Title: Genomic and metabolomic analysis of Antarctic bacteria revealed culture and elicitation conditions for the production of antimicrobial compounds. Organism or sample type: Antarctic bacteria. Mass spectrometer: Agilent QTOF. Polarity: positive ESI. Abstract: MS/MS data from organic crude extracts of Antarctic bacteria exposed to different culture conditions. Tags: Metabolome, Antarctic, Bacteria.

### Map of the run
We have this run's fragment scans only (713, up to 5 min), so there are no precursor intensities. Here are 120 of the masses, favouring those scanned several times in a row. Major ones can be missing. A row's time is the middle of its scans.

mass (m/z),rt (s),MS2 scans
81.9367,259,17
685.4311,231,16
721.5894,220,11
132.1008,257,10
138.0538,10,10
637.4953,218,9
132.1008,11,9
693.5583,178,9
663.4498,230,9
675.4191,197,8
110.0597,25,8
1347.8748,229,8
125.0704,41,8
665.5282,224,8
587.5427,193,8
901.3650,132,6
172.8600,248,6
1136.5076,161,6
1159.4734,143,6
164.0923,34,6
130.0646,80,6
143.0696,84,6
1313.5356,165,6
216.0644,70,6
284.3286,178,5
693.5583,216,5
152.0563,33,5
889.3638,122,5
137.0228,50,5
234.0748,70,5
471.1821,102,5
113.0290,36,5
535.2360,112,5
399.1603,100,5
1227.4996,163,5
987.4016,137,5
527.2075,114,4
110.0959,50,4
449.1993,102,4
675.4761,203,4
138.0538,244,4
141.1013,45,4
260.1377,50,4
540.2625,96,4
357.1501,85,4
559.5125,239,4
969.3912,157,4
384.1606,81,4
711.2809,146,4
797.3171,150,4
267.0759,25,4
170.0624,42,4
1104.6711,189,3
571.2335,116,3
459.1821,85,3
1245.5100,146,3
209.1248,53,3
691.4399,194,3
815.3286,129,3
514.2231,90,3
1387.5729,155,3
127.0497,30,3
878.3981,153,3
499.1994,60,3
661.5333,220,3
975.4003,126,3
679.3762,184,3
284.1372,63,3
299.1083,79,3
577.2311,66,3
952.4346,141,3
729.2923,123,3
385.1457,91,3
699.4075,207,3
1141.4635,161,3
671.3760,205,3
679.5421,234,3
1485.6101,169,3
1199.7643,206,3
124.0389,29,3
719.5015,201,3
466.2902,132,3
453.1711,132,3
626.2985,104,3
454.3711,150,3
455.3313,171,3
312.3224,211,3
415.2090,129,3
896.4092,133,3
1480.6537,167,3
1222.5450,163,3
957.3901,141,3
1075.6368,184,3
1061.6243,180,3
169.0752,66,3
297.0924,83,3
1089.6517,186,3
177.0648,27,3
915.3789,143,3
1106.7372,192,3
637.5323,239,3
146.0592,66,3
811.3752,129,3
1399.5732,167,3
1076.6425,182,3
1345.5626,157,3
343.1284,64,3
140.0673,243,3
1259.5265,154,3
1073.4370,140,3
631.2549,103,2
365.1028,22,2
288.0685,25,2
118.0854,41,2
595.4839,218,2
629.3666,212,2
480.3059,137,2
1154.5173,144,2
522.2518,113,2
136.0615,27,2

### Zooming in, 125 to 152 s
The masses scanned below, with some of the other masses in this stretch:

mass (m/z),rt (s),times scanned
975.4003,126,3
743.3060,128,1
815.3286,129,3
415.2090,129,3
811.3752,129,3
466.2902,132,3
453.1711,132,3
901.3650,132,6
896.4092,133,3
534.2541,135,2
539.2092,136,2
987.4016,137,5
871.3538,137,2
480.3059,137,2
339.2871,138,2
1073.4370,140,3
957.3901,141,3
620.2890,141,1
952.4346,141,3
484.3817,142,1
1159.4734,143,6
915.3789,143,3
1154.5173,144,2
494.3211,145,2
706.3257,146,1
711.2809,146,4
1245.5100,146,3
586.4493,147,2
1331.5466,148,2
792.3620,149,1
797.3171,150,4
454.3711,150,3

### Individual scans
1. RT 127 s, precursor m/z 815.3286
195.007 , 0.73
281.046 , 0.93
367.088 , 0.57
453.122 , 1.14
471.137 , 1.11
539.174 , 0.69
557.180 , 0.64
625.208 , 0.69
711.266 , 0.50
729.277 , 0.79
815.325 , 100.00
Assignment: [M+Na]+ of C36H56O19, probably CC(O)CC(=O)OC(C)CC(=O)OC(C)CC(=O)OC(C)CC(=O)OC(C)CC(=O)OC(C)CC(=O)OC(C)CC(=O)OC(C)CC(=O)OC(C)CC(=O)O. Class: Carboxylic acids and derivatives. This scan alone may not settle the call.
Chance of each structure for C36H56O19 [M+Na]+: CC(O)CC(=O)OC(C)CC(=O)OC(C)CC(=O)OC(C)CC(=O)OC(C)CC(=O)OC(C)CC(=O)OC(C)CC(=O)OC(C)CC(=O)OC(C)CC(=O)O, p=73%; other, p=27%
Peaks: 367.088 C13H19O12+; 471.137 C17H27O15+; 625.208 C27H38NaO15+; 815.325 C36H56NaO19+ precursor

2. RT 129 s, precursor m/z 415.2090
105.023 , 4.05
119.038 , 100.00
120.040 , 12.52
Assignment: Tentative composition C24H31O6+. This scan alone may not settle the call. Much of the strong signal is not assigned to this ion.

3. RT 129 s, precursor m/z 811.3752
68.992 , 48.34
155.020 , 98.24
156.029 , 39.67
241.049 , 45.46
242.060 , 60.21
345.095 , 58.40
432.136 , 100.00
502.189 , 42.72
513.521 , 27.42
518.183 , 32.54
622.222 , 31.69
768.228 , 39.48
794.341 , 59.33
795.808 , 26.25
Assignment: Tentative composition C36H60NO19+. The selected precursor is its M+1 isotope peak.

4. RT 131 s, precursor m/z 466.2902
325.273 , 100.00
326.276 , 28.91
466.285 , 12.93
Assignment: [M+H]+ of LPE 17:1, C22H44NO7P (rule-based lipid annotation).
Peaks: 325.273 C20H37O3+

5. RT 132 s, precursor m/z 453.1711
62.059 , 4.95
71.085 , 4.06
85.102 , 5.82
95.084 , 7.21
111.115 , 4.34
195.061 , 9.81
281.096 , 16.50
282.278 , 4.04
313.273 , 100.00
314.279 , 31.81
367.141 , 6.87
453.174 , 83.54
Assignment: The ion is C20H30NaO10+. This scan alone may not settle the call. Much of the strong signal is not assigned to this ion.

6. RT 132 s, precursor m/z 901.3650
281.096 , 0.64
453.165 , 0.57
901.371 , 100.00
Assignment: [M+Na]+ of C40H62O21, probably CC(O)CC(=O)OC(C)CC(=O)OC(C)CC(=O)OC(C)CC(=O)OC(C)CC(=O)OC(C)CC(=O)OC(C)CC(=O)OC(C)CC(=O)OC(C)CC(=O)OC(C)CC(=O)O. Class: Carboxylic acids and derivatives. This scan alone may not settle the call.
Chance of each structure for C40H62O21 [M+Na]+: CC(O)CC(=O)OC(C)CC(=O)OC(C)CC(=O)OC(C)CC(=O)OC(C)CC(=O)OC(C)CC(=O)OC(C)CC(=O)OC(C)CC(=O)OC(C)CC(=O)OC(C)CC(=O)O, p=71%; other, p=29%

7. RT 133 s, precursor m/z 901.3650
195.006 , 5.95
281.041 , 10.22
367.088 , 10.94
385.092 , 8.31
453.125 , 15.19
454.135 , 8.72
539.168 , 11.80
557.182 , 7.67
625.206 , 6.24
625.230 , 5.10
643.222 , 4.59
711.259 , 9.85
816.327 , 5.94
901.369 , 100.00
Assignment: [M+Na]+ of C40H62O21, probably CC(O)CC(=O)OC(C)CC(=O)OC(C)CC(=O)OC(C)CC(=O)OC(C)CC(=O)OC(C)CC(=O)OC(C)CC(=O)OC(C)CC(=O)OC(C)CC(=O)OC(C)CC(=O)O. This scan alone may not settle the call.
Chance of each structure for C40H62O21 [M+Na]+: CC(O)CC(=O)OC(C)CC(=O)OC(C)CC(=O)OC(C)CC(=O)OC(C)CC(=O)OC(C)CC(=O)OC(C)CC(=O)OC(C)CC(=O)OC(C)CC(=O)OC(C)CC(=O)O, p=71%; other, p=29%
Peaks: 367.088 C13H19O12+; 539.168 C23H32NaO13+; 711.259 C28H48NaO19+; 901.369 C40H62NaO21+ precursor

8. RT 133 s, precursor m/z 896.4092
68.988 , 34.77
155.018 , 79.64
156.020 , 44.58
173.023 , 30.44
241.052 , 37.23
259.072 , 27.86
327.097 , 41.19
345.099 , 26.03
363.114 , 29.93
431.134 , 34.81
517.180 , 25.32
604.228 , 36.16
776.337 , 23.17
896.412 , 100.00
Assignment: Elutes with scan 6, and the two masses fit one molecule, C40H62O21, as [M+Na]+ there and [M+NH4]+ here. The ion is then C40H66NO21+.
Peaks: 259.072 C18H11O2+; 604.228 C19H42NO20+; 776.337 C35H54NO18+; 896.412 C40H66NO21+ precursor

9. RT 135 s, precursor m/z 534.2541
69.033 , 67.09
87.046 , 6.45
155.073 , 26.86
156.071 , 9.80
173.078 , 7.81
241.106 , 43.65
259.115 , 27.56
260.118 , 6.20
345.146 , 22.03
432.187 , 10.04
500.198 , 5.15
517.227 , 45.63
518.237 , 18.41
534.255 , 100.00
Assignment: The ion is C24H40NO12+.
Peaks: 69.033 C4H5O+; 241.106 C12H17O5+; 259.115 C12H19O6+; 432.187 C19H30NO10+; 517.227 C24H37O12+; 534.255 C24H40NO12+ precursor

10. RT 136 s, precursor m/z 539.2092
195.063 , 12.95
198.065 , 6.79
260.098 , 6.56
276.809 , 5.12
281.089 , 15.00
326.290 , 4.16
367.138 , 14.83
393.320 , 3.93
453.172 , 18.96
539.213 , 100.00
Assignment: Likely formula C24H36O12 ([M+Na]+, ion C24H36NaO12+). This scan alone may not settle the call.
Chance of each structure for C24H36O12 [M+Na]+: CC1CC(=O)OC(C)CC(=O)OC(C)CC(=O)OC(C)CC(=O)OC(C)CC(=O)OC(C)CC(=O)O1, p=41%; CCC1OC(=O)C(CC)OC(=O)C(CC)OC(=O)C(CC)OC(=O)C(CC)OC(=O)C(CC)OC1=O, p=17%; CC1COC(=O)C(C)COC(=O)C(C)COC(=O)C(C)COC(=O)C(C)COC(=O)C(C)COC1=O (in silico), p=3%; other, p=39%

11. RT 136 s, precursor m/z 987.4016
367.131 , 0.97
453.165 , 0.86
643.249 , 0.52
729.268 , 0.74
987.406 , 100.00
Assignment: Likely formula C44H68O23 ([M+Na]+, ion C44H68NaO23+). Class: Carboxylic acids and derivatives. This scan alone may not settle the call.
Chance of each structure for C44H68O23 [M+Na]+: CC(O)CC(=O)OC(C)CC(=O)OC(C)CC(=O)OC(C)CC(=O)OC(C)CC(=O)OC(C)CC(=O)OC(C)CC(=O)OC(C)CC(=O)OC(C)CC(=O)OC(C)CC(=O)OC(C)CC(=O)O (in silico), p=16%; other, p=84%
Peaks: 643.249 C28H44NaO15+; 987.406 C44H68NaO23+ precursor

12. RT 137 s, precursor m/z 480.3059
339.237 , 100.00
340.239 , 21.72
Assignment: The ion is C23H47NO7P+. This scan alone may not settle the call.

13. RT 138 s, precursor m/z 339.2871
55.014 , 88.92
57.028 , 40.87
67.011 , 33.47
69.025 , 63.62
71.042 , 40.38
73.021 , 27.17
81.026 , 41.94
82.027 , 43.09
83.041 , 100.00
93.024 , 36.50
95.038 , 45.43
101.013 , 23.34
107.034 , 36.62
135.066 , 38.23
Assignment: The ion is C21H39O3+. This scan alone may not settle the call. Much of the strong signal is not assigned to this ion.

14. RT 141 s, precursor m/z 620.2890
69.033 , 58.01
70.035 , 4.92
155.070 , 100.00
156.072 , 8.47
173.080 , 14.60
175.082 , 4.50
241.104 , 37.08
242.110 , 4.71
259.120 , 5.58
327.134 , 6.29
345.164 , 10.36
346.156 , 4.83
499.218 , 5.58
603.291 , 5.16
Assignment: Likely formula C28H42O14 ([M+NH4]+, ion C28H46NO14+).
Peaks: 69.033 C4H5O+; 155.070 C8H11O3+; 173.080 C8H13O4+; 241.104 C12H17O5+; 327.134 C23H19O2+; 499.218 C24H35O11+

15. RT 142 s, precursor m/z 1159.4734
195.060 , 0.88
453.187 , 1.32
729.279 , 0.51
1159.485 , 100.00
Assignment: Likely formula C52H80O27 ([M+Na]+, ion C52H80NaO27+). This scan alone may not settle the call.
Chance of each structure for C52H80O27 [M+Na]+: CC(O)CC(=O)OC(C)CC(=O)OC(C)CC(=O)OC(C)CC(=O)OC(C)CC(=O)OC(C)CC(=O)OC(C)CC(=O)OC(C)CC(=O)OC(C)CC(=O)OC(C)CC(=O)OC(C)CC(=O)OC(C)CC(=O)OC(C)CC(=O)O (in silico), p=13%; other, p=87%

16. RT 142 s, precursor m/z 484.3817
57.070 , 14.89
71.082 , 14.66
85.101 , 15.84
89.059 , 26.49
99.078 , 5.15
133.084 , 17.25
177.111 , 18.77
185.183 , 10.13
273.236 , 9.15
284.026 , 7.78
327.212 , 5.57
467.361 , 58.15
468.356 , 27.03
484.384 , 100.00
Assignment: Likely formula C24H50O8 ([M+NH4]+, ion C24H54NO8+). Class: Organooxygen compounds.
Chance of each structure for C24H50O8 [M+NH4]+: CCCCCCCCCCOCCOCCOCCOCCOCCOCCOCCO, p=48%; CCCCCC(CCC)COCCOCCOCCOCCOCCOCCOCCO, p=4%; CC(C)CCCCCCCOCCOCCOCCOCCOCCOCCOCCO, p=3%; other, p=45%
Peaks: 57.070 C4H9+; 85.101 C6H13+; 89.059 C4H9O2+; 133.084 C6H13O3+; 177.111 C8H17O4+; 467.361 C24H51O8+; 484.384 C24H54NO8+ precursor

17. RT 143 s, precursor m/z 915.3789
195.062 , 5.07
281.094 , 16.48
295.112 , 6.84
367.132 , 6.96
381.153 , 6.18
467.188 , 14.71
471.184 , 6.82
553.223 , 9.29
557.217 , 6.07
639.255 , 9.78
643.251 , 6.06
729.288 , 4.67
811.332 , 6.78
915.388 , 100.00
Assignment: Likely formula C41H64O21 ([M+Na]+, ion C41H64NaO21+).
Peaks: 195.062 C8H12NaO4+; 639.255 C29H44NaO14+; 643.251 C28H44NaO15+; 915.388 C41H64NaO21+ precursor

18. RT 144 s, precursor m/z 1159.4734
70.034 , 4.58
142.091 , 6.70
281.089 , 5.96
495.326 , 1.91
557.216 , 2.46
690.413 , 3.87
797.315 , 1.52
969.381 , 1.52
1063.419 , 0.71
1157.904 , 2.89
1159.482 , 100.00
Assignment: Tentative composition C52H80NaO27+. This scan alone may not settle the call.

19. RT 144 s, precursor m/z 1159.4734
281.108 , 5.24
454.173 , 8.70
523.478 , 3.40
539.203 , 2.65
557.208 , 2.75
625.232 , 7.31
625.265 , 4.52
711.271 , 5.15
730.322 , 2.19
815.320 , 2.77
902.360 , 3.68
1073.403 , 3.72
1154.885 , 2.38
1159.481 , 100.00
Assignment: Tentative composition C52H80NaO27+. This scan alone may not settle the call.

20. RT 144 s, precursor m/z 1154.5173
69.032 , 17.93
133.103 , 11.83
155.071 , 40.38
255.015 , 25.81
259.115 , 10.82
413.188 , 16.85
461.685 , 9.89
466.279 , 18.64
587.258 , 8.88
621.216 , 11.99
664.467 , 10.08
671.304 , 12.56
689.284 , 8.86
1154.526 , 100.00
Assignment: Comes out with scan 15, and together they fit one molecule, C52H80O27, as [M+Na]+ there and [M+NH4]+ here. The ion is then C52H84NO27+.
Peaks: 69.032 C4H5O+; 155.071 C8H11O3+; 255.015 C10H7O8+; 259.115 C12H19O6+; 413.188 C31H25O+; 466.279 C25H40NO7+; 671.304 C29H51O17+; 689.284 C28H49O19+; 1154.526 C52H84NO27+ precursor

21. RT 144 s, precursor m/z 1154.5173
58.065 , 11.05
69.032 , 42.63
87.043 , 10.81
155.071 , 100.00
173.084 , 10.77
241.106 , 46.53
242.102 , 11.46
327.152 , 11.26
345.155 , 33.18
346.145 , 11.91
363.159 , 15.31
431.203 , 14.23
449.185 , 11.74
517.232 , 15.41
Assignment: Appears at about the same time as scan 15, and the two masses fit one molecule, C52H80O27, as [M+Na]+ there and [M+NH4]+ here. That would make the ion C52H84NO27+.
Peaks: 69.032 C4H5O+; 87.043 C4H7O2+; 155.071 C8H11O3+; 241.106 C12H17O5+; 242.102 C11H16NO5+; 345.155 C16H25O8+; 346.145 C22H20NO3+; 363.159 C23H23O4+; 517.232 C35H33O4+

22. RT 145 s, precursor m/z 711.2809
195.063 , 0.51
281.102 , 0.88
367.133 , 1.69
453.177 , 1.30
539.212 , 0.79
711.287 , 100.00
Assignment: The ion is C32H48NaO16+.
Peaks: 281.102 C14H17O6+; 711.287 C32H48NaO16+ precursor

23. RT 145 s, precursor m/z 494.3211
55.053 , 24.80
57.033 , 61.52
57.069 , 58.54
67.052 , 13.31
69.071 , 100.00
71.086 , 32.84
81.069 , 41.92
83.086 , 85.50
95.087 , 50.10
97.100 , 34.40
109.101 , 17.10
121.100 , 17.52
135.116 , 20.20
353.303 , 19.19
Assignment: Tentative composition C24H49NO7P+.
Peaks: 55.053 C4H7+; 57.033 C3H5O+; 57.069 C4H9+; 69.071 C5H9+; 71.086 C5H11+; 81.069 C6H9+; 83.086 C6H11+; 95.087 C7H11+; 97.100 C7H13+; 109.101 C8H13+; 121.100 C9H13+; 135.116 C10H15+; 353.303 C22H41O3+

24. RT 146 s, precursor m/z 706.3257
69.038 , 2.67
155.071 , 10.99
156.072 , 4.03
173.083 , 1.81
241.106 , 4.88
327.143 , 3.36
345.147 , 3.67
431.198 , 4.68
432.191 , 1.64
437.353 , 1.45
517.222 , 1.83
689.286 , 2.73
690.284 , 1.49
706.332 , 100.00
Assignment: Tentative composition C32H52NO16+.
Peaks: 241.106 C12H17O5+; 327.143 C16H23O7+; 345.147 C23H21O3+; 517.222 C24H37O12+; 706.332 C32H52NO16+ precursor

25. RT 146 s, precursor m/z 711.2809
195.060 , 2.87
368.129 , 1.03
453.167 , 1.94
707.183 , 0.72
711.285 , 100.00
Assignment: Likely formula C32H48O16 ([M+Na]+, ion C32H48NaO16+). This scan alone may not settle the call.
Chance of each structure for C32H48O16 [M+Na]+: CC1CC(=O)OC(C)CC(=O)OC(C)CC(=O)OC(C)CC(=O)OC(C)CC(=O)OC(C)CC(=O)OC(C)CC(=O)OC(C)CC(=O)O1, p=41%; CCC1OC(=O)C(CC)OC(=O)C(CC)OC(=O)C(CC)OC(=O)C(CC)OC(=O)C(CC)OC(=O)C(CC)OC(=O)C(CC)OC1=O, p=7%; other, p=52%
Peaks: 195.060 C8H12NaO4+; 711.285 C32H48NaO16+ precursor

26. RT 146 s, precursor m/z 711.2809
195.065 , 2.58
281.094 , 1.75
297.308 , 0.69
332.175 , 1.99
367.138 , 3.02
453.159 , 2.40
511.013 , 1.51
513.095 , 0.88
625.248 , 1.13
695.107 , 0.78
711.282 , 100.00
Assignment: The ion is C32H48NaO16+. This scan alone may not settle the call.
Peaks: 195.065 C10H11O4+; 711.282 C32H48NaO16+ precursor

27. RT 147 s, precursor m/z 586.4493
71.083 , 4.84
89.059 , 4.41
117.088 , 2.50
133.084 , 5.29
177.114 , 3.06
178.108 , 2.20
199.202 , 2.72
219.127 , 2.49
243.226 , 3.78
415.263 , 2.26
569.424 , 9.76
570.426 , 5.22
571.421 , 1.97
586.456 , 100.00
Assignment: Tentative composition C29H64NO10+.

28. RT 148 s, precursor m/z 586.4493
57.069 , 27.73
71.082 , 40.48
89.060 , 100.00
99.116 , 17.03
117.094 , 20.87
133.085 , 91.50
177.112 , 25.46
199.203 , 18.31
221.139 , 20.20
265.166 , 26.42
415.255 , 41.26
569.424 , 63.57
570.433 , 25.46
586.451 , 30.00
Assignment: The ion is C29H64NO10+. Class: Organooxygen compounds.
Peaks: 57.069 C4H9+; 89.060 C4H9O2+; 99.116 C7H15+; 133.085 C6H13O3+; 177.112 C8H17O4+; 199.203 C13H27O+; 221.139 C10H21O5+; 415.255 C18H39O10+; 569.424 C29H61O10+; 586.451 C29H64NO10+ precursor

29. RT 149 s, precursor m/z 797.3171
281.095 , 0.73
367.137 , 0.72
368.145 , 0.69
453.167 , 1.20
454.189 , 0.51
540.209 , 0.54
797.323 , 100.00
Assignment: Likely formula C36H54O18 ([M+Na]+, ion C36H54NaO18+). Class: Carboxylic acids and derivatives. This scan alone may not settle the call.
Chance of each structure for C36H54O18 [M+Na]+: CC1CC(=O)OC(C)CC(=O)OC(C)CC(=O)OC(C)CC(=O)OC(C)CC(=O)OC(C)CC(=O)OC(C)CC(=O)OC(C)CC(=O)OC(C)CC(=O)O1 (in silico), p=14%; other, p=86%

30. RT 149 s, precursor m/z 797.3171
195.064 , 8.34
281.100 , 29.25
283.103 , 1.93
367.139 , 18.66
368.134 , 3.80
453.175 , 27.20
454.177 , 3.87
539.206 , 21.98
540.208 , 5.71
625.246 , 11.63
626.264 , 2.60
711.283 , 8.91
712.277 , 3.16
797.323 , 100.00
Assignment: Likely formula C36H54O18 ([M+Na]+, ion C36H54NaO18+).
Chance of each structure for C36H54O18 [M+Na]+: CC1CC(=O)OC(C)CC(=O)OC(C)CC(=O)OC(C)CC(=O)OC(C)CC(=O)OC(C)CC(=O)OC(C)CC(=O)OC(C)CC(=O)OC(C)CC(=O)O1 (in silico), p=18%; other, p=82%

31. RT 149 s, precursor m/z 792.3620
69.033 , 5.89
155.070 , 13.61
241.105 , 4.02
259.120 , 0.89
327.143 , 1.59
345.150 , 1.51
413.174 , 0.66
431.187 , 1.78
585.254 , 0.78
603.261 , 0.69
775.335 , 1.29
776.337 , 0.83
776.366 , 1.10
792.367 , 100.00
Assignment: Elutes with scan 29, and together they fit one molecule, C36H54O18, as [M+Na]+ there and [M+NH4]+ here. The ion is then C36H58NO18+.
Chance of each structure for C36H54O18 [M+NH4]+: CC1CC(=O)OC(C)CC(=O)OC(C)CC(=O)OC(C)CC(=O)OC(C)CC(=O)OC(C)CC(=O)OC(C)CC(=O)OC(C)CC(=O)OC(C)CC(=O)O1 (in silico), p=14%; other, p=86%
Peaks: 69.033 C4H5O+; 155.070 C8H11O3+; 241.105 C12H17O5+; 327.143 C16H23O7+; 413.174 C27H25O4+; 603.261 C28H43O14+; 775.335 C36H55O18+; 776.337 C35H54NO18+; 792.367 C36H58NO18+ precursor

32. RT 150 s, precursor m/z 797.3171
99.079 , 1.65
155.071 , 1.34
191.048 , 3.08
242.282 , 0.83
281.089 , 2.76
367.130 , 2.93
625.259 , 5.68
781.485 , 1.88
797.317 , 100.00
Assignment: Likely formula C36H54O18 ([M+Na]+, ion C36H54NaO18+). Class: Carboxylic acids and derivatives. This scan alone may not settle the call.
Chance of each structure for C36H54O18 [M+Na]+: CC1CC(=O)OC(C)CC(=O)OC(C)CC(=O)OC(C)CC(=O)OC(C)CC(=O)OC(C)CC(=O)OC(C)CC(=O)OC(C)CC(=O)OC(C)CC(=O)O1 (in silico), p=14%; other, p=86%
Peaks: 99.079 C6H11O+; 155.071 C8H11O3+; 625.259 C34H41O11+; 797.317 C36H54NaO18+ precursor

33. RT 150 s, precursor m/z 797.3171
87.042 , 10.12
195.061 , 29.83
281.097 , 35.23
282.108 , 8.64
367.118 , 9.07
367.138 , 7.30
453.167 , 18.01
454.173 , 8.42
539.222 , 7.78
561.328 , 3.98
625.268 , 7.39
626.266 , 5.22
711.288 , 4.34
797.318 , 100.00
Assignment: Likely formula C36H54O18 ([M+Na]+, ion C36H54NaO18+). This scan alone may not settle the call.
Chance of each structure for C36H54O18 [M+Na]+: CC1CC(=O)OC(C)CC(=O)OC(C)CC(=O)OC(C)CC(=O)OC(C)CC(=O)OC(C)CC(=O)OC(C)CC(=O)OC(C)CC(=O)OC(C)CC(=O)O1 (in silico), p=14%; other, p=86%
Peaks: 195.061 C8H12NaO4+; 539.222 C28H36NaO9+; 797.318 C36H54NaO18+ precursor

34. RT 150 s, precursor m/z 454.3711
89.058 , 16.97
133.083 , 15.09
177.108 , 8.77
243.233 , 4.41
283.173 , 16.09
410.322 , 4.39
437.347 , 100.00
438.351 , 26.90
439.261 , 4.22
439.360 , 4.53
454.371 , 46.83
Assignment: Likely formula C23H48O7 ([M+NH4]+, ion C23H52NO7+). This scan alone may not settle the call.
Chance of each structure for C23H48O7 [M+NH4]+: CCCCCCCCCCCOCCOCCOCCOCCOCCOCCO, p=19%; other, p=81%
Peaks: 89.058 C4H9O2+; 243.233 C15H31O2+; 283.173 C12H27O7+; 437.347 C23H49O7+; 454.371 C23H52NO7+ precursor

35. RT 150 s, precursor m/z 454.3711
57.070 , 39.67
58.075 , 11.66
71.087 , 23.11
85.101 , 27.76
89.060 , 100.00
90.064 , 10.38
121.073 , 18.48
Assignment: [M+NH4]+ of C23H48O7; a weak lead is CCCCCCCCCCCOCCOCCOCCOCCOCCOCCO or something close to it. Class: Organooxygen compounds.
Peaks: 57.070 C4H9+; 85.101 C6H13+; 89.060 C4H9O2+

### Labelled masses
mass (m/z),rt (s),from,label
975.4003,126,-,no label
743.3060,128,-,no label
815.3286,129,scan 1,"likely CC(O)CC(=O)OC(C)CC(=O)OC(C)CC(=O)OC(C)CC(=O)OC(C)CC(=O)OC(C)CC(=O)OC(C)CC(=O)OC(C)CC(=O)OC(C)CC(=O)O, C36H56O19 [M+Na]+, usually a lab contaminant"
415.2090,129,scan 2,tentatively C24H31O6+ (the spectrum may be mixed)
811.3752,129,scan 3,perhaps an isotope peak of C36H60NO19+
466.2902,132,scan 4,"LPE 17:1, C22H44NO7P [M+H]+"
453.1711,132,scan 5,probably C20H30NaO10+ (the spectrum may be mixed)
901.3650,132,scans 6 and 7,"likely CC(O)CC(=O)OC(C)CC(=O)OC(C)CC(=O)OC(C)CC(=O)OC(C)CC(=O)OC(C)CC(=O)OC(C)CC(=O)OC(C)CC(=O)OC(C)CC(=O)OC(C)CC(=O)O, C40H62O21 [M+Na]+"
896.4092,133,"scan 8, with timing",probably [M+NH4]+ of the molecule that gives 901.3650 (C40H62O21)
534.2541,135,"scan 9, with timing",probably [M+NH4]+ of the molecule that gives 539.2092 (C24H36O12)
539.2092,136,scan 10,probably C24H36O12 [M+Na]+
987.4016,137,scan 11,probably C44H68O23 [M+Na]+
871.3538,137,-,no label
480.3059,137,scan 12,probably C23H47NO7P+
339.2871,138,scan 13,probably C21H39O3+ (the spectrum may be mixed)
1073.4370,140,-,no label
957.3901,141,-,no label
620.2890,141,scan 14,probably C28H42O14 [M+NH4]+
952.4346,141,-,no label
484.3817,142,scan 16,probably C24H50O8 [M+NH4]+
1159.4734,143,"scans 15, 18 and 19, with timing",probably [M+Na]+ of the molecule that gives 1154.5173 (C52H80O27)
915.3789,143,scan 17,probably C41H64O21 [M+Na]+
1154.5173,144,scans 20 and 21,probably C52H80O27 [M+NH4]+
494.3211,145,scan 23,tentatively C24H49NO7P+
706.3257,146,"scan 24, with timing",probably [M+NH4]+ of the molecule that gives 711.2809 (C32H48O16)
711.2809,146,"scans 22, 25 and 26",probably C32H48O16 [M+Na]+
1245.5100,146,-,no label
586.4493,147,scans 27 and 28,tentatively C29H64NO10+
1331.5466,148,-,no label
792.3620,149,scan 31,probably C36H54O18 [M+NH4]+
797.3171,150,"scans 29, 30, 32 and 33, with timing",probably [M+Na]+ of the molecule that gives 792.3620 (C36H54O18)
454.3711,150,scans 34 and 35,"tentatively CCCCCCCCCCCOCCOCCOCCOCCOCCOCCO or an isomer, C23H48O7 [M+NH4]+, usually a lab contaminant"

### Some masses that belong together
- At 132 s, 2 masses probably come from one molecule, likely CC(O)CC(=O)OC(C)CC(=O)OC(C)CC(=O)OC(C)CC(=O)OC(C)CC(=O)OC(C)CC(=O)OC(C)CC(=O)OC(C)CC(=O)OC(C)CC(=O)OC(C)CC(=O)O (C40H62O21): 901.3650 [M+Na]+ and 896.4092 [M+NH4]+.
- At 136 s, 2 masses probably come from one molecule, C24H36O12: 539.2092 [M+Na]+ and 534.2541 [M+NH4]+.
- At 144 s, 2 masses probably come from one molecule, C52H80O27: 1154.5173 [M+NH4]+ and 1159.4734 [M+Na]+.
- At 146 s, 2 masses probably come from one molecule, C32H48O16: 711.2809 [M+Na]+ and 706.3257 [M+NH4]+.
- At 149 s, 2 masses probably come from one molecule, C36H54O18: 792.3620 [M+NH4]+ and 797.3171 [M+Na]+.